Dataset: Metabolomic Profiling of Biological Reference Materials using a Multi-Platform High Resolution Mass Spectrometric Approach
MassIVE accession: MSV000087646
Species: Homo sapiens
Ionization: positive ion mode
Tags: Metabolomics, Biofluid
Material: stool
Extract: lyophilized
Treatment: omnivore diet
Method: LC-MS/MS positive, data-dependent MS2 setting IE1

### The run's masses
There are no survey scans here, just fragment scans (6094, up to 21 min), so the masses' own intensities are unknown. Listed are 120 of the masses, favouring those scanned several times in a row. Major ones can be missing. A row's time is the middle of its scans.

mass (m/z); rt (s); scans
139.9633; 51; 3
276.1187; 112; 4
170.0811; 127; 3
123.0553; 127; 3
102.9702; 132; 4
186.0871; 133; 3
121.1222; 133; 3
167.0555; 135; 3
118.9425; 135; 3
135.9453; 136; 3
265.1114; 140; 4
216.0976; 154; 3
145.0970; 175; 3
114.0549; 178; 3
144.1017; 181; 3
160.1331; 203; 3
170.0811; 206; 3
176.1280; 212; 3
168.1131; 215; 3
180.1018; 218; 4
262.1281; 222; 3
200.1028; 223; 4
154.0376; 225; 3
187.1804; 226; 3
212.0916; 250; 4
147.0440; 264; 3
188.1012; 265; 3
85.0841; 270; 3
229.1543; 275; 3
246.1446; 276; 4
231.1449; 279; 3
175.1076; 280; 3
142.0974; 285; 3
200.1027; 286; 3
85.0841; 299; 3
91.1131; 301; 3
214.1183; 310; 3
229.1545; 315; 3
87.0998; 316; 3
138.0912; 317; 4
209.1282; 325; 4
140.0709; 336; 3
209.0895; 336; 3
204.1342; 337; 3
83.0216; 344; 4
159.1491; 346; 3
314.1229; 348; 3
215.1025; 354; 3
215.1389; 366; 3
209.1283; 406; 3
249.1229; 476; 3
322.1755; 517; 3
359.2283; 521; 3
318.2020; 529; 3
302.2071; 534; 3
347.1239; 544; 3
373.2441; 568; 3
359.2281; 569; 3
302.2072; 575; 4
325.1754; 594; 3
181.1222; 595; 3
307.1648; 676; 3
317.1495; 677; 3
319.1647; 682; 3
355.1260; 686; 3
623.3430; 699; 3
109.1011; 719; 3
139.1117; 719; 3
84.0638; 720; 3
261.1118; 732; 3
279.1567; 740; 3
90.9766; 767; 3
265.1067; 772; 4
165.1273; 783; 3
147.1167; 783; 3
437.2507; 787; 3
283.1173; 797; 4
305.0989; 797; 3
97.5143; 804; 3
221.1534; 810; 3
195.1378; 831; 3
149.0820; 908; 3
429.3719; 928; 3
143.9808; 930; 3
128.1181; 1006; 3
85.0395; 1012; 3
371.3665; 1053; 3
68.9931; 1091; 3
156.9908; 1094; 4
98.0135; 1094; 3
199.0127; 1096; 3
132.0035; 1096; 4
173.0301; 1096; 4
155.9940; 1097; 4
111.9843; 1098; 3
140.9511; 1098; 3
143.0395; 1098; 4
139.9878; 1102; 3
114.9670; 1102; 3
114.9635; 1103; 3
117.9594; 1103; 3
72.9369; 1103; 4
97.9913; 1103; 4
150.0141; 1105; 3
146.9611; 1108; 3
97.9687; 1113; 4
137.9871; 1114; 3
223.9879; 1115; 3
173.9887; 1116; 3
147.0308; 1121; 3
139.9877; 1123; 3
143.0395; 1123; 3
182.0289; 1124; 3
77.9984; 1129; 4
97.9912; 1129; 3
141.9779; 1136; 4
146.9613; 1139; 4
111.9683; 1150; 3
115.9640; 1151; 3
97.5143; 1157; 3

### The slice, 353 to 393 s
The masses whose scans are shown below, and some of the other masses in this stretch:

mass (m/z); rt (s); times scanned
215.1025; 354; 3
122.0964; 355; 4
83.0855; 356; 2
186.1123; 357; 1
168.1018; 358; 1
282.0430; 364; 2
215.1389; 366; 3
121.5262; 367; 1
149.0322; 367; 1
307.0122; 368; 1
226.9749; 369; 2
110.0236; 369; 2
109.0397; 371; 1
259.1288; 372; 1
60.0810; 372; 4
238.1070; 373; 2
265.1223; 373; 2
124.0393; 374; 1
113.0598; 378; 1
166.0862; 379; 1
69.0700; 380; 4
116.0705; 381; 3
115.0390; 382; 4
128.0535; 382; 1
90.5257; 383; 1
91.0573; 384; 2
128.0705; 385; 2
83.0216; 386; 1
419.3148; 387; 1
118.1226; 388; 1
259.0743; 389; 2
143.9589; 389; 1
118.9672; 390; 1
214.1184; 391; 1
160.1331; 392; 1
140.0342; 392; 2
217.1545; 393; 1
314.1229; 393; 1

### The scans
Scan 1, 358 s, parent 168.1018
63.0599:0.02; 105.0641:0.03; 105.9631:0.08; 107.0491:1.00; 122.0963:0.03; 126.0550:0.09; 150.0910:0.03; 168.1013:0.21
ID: The ion is C9H14NO2+. Estimated probability 0.99.
Peaks: 107.0491 = C7H7O+ (loss of C2H7NO); 126.0550 = C6H8NO2+ (loss of C3H6); 168.1013 = C9H14NO2+ (precursor)

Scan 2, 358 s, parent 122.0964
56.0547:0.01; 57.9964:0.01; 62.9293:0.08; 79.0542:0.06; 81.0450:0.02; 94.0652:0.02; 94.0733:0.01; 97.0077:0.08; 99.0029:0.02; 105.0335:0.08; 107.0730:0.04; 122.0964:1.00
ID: Likely formula C8H11N ([M+H]+, ion C8H12N+).

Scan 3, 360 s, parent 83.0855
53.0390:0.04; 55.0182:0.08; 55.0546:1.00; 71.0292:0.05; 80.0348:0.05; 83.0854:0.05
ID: Ion formula probably C6H11+. Estimated probability 0.86.
Peaks: 53.0390 = C4H5+ (loss of C2H6); 55.0546 = C4H7+ (loss of C2H4); 83.0854 = C6H11+ (precursor)

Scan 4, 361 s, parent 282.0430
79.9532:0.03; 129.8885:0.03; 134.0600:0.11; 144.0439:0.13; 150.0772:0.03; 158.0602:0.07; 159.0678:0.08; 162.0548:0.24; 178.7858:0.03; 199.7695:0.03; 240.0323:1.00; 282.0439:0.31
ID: Likely formula C12H11NO5S ([M+H]+, ion C12H12NO5S+). Estimated probability 0.84.
Peaks: 134.0600 = C8H8NO+; 144.0439 = C9H6NO+; 158.0602 = C10H8NO+; 162.0548 = C9H8NO2+; 240.0323 = C10H10NO4S+ (loss of C2H2O); 282.0439 = C12H12NO5S+ (precursor)

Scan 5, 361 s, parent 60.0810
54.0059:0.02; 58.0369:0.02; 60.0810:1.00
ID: Ion formula probably C3H10N+. May be an in-source fragment.

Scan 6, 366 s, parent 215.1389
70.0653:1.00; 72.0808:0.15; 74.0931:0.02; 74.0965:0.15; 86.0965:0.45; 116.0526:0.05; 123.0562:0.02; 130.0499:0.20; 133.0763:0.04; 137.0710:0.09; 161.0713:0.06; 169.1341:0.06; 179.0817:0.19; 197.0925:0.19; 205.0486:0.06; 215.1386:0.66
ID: Likely formula C10H18N2O3 ([M+H]+, ion C10H19N2O3+). Estimated probability 0.97.
Peaks: 70.0653 = C4H8N+; 72.0808 = C4H10N+; 74.0965 = C4H12N+; 86.0965 = C5H12N+; 130.0499 = C5H8NO3+ (loss of C5H11N); 137.0710 = C7H9N2O+; 169.1341 = C9H17N2O+ (loss of CH2O2); 215.1386 = C10H19N2O3+ (precursor)
Structure candidates for C10H18N2O3 [M+H]+, most likely first: H-Pro-Val-OH, CC(C)C(NC(=O)C1CCCN1)C(=O)O 0.36; something else 0.64

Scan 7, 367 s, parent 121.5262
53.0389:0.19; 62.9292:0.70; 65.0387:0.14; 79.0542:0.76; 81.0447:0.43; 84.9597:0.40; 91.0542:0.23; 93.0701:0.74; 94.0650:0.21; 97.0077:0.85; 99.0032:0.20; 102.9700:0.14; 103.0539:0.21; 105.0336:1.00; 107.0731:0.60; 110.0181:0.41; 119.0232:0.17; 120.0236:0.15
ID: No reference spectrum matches. No confident formula.

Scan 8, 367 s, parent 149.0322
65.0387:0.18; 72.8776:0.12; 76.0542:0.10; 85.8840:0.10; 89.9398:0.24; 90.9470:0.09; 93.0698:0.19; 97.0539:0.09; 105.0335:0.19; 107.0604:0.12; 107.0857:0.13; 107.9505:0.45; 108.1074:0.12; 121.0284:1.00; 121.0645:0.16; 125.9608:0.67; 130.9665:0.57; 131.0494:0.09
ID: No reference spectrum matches. No confident formula.

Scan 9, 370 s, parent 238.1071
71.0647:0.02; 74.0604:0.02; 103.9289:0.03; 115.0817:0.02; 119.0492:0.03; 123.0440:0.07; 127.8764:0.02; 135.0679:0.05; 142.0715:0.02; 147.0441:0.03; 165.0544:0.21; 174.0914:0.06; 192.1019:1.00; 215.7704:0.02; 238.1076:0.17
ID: [M+H]+ of C12H15NO4; best candidate, uncertain: 3-(4-hydroxyphenyl)-2-(2-oxopropylamino)propanoic acid, CC(=O)CNC(Cc1ccc(O)cc1)C(=O)O. Estimated probability 0.58.
Peaks: 123.0440 = C7H7O2+; 165.0544 = C9H9O3+ (loss of C3H7NO); 174.0914 = C11H12NO+ (loss of CH2O2 + H2O); 192.1019 = C11H14NO2+ (loss of CH2O2); 238.1076 = C12H16NO4+ (precursor)
Structure candidates for C12H15NO4 [M+H]+, most likely first: 3-(4-hydroxyphenyl)-2-(2-oxopropylamino)propanoic acid, CC(=O)CNC(Cc1ccc(O)cc1)C(=O)O 0.58; something else 0.42

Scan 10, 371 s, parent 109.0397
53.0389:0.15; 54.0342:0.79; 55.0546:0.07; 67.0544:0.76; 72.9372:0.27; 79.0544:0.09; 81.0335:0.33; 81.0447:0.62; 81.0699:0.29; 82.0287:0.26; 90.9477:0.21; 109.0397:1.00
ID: Ion formula probably C5H5N2O+.

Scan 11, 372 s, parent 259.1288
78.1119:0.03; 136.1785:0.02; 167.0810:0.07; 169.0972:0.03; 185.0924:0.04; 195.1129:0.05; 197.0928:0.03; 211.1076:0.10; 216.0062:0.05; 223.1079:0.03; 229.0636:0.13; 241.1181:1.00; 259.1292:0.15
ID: Likely formula C11H18N2O5 ([M+H]+, ion C11H19N2O5+). Estimated probability 0.90.
Peaks: 167.0810 = C8H11N2O2+ (loss of C3H8O3); 185.0924 = C8H13N2O3+ (loss of C3H6O2); 195.1129 = C10H15N2O2+ (loss of CH2O2 + H2O); 211.1076 = C10H15N2O3+ (loss of CH4O2); 241.1181 = C11H17N2O4+ (loss of H2O); 259.1292 = C11H19N2O5+ (precursor)

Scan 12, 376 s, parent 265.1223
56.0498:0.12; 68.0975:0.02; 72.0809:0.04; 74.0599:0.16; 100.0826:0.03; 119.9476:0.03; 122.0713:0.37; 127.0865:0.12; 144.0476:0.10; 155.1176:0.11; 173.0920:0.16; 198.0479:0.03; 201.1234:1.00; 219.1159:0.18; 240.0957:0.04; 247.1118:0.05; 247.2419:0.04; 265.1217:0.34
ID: Likely formula C10H20N2O4S ([M+H]+, ion C10H21N2O4S+). Estimated probability 0.97. Likely class: Carboxylic acids and derivatives.
Peaks: 56.0498 = C3H6N+; 74.0599 = C3H8NO+; 127.0865 = C6H11N2O+; 144.0476 = C6H10NOS+; 155.1176 = C8H15N2O+; 173.0920 = C7H13N2O3+ (loss of C3H8OS); 201.1234 = C9H17N2O3+ (loss of CH4OS); 219.1159 = C9H19N2O2S+ (loss of CH2O2); 247.1118 = C10H19N2O3S+ (loss of H2O); 265.1217 = C10H21N2O4S+ (precursor)
Structure candidates for C10H20N2O4S [M+H]+, most likely first: CC(C)C(NC(=O)C(N)CCS(C)=O)C(=O)O (in silico) 0.19; something else 0.81

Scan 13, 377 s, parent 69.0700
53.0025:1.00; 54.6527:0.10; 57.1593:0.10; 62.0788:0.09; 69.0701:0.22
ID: Ion formula probably C5H9+. A better scan would help confirm this.

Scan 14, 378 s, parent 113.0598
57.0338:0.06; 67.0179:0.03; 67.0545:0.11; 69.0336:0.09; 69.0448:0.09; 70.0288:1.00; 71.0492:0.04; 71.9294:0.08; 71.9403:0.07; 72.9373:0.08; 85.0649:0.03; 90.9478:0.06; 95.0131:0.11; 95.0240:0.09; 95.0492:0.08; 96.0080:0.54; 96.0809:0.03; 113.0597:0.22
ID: The ion is C6H9O2+. A better scan would help confirm this.

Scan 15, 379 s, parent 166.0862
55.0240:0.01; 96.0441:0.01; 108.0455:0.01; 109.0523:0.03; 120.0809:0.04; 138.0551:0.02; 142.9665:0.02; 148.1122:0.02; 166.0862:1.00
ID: Likely formula C9H11NO2 ([M+H]+, ion C9H12NO2+). Estimated probability 0.96.
Peaks: 96.0441 = C5H6NO+ (loss of C4H6O); 109.0523 = C6H7NO+•; 120.0809 = C8H10N+ (loss of CH2O2); 138.0551 = C7H8NO2+ (loss of C2H4); 166.0862 = C9H12NO2+ (precursor)
Structure candidates for C9H11NO2 [M+H]+, most likely first: 2,3,5,6-tetrahydro-1H-indole-2-carboxylic acid, O=C(O)C1CC2=CCCC=C2N1 0.15; Phenylalanine, NC(Cc1ccccc1)C(=O)O 0.08; something else 0.77

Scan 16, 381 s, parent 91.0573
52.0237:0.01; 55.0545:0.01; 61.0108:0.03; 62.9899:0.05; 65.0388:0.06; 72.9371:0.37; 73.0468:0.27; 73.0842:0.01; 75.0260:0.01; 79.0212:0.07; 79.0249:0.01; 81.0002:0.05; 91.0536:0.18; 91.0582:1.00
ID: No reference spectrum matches. No confident formula. Losses from the precursor: H2O to 73.0468.

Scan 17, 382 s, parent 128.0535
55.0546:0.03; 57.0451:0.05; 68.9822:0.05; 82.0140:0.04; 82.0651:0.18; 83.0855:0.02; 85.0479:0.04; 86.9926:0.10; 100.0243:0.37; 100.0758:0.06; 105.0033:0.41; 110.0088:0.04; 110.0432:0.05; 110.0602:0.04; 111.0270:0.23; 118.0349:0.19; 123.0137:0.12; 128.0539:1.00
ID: The ion is C5H7N2O2+. The selected precursor is its M+1 isotope peak.

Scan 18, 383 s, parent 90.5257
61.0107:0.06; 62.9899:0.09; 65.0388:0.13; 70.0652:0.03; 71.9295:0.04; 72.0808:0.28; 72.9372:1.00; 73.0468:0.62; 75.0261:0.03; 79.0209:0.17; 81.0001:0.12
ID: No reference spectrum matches. No confident formula.

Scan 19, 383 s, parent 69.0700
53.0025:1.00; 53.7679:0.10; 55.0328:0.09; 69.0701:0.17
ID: Ion formula probably C5H9+. A better scan would help confirm this.

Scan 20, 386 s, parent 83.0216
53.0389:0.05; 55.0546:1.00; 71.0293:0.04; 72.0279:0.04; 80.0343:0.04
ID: Likely formula CH4N2O ([M+Na]+, ion CH4N2NaO+).

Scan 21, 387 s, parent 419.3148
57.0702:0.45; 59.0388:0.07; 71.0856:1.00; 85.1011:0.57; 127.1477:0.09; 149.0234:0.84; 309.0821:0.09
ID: Likely formula C26H42O4 ([M+H]+, ion C26H43O4+). Estimated probability 0.97. Likely class: Benzene and substituted derivatives.
Peaks: 57.0702 = C4H9+; 71.0856 = C5H11+; 85.1011 = C6H13+; 127.1477 = C9H19+; 149.0234 = C8H5O3+

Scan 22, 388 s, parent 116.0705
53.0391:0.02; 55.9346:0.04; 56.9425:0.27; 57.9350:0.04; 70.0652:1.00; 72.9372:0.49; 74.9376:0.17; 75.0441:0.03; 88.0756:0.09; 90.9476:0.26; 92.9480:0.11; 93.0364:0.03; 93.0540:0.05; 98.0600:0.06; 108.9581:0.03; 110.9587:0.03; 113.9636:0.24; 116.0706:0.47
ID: [M+H]+ of C5H9NO2, probably Proline, O=C(O)C1CCCN1.

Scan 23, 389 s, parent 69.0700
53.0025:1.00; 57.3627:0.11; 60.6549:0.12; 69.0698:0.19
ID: Ion formula probably C5H9+. A better scan would help confirm this.

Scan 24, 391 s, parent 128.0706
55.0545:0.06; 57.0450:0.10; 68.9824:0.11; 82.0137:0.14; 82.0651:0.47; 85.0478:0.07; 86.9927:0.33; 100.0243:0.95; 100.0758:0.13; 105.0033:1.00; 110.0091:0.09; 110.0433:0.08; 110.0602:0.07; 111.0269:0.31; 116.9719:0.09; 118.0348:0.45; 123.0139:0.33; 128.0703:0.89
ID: Ion formula probably C6H10NO2+.

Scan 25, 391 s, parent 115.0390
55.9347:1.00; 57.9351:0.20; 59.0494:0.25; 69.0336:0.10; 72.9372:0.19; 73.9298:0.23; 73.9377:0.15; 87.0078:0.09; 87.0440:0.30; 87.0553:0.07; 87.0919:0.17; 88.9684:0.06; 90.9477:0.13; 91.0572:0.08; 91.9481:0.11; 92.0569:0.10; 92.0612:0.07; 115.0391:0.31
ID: Likely formula C5H6O3 ([M+H]+, ion C5H7O3+). Some main peaks are unassigned, so the spectrum may be mixed.

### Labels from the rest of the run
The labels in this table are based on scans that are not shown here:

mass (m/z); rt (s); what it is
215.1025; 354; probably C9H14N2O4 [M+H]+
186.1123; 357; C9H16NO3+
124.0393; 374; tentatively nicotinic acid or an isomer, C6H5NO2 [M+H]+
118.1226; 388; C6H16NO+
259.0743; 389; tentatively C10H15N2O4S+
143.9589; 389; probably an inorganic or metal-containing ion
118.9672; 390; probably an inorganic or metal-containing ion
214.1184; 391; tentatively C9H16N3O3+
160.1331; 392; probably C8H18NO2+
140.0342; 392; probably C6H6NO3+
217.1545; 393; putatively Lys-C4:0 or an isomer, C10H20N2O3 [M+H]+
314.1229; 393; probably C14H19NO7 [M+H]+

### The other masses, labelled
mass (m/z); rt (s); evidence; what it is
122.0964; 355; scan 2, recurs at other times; probably C8H11N [M+H]+ (perhaps background, or a peak's tail)
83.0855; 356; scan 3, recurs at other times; tentatively C6H11+ (perhaps background, or a peak's tail)
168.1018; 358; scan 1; C9H14NO2+
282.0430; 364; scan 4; probably C12H11NO5S [M+H]+
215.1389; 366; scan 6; probably C10H18N2O3 [M+H]+
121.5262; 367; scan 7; unlabelled
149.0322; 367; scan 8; unlabelled
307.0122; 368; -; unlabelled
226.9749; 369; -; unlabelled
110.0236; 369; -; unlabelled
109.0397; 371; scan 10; tentatively C5H5N2O+
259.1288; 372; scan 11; probably C11H18N2O5 [M+H]+
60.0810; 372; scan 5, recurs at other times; tentatively C3H10N+ (perhaps background, or a peak's tail)
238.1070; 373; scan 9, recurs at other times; tentatively 3-(4-hydroxyphenyl)-2-(2-oxopropylamino)propanoic acid, C12H15NO4 [M+H]+ (perhaps background, or a peak's tail)
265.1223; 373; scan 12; probably C10H20N2O4S [M+H]+
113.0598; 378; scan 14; probably C6H9O2+
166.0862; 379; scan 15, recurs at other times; probably C9H11NO2 [M+H]+ (perhaps background, or a peak's tail)
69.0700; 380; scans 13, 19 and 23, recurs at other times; tentatively C5H9+ (perhaps background, or a peak's tail)
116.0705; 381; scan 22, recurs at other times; likely Proline, C5H9NO2 [M+H]+ (perhaps background, or a peak's tail)
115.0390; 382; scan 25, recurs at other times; probably C5H6O3 [M+H]+ (the spectrum may be mixed) (perhaps background, or a peak's tail)
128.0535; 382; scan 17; perhaps an isotope peak of C5H7N2O2+
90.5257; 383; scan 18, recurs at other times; unlabelled (perhaps background, or a peak's tail)
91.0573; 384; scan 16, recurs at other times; unlabelled (perhaps background, or a peak's tail)
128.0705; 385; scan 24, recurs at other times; tentatively C6H10NO2+ (perhaps background, or a peak's tail)
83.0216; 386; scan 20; probably CH4N2O [M+Na]+
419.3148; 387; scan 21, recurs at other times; probably C26H42O4 [M+H]+ (perhaps background, or a peak's tail)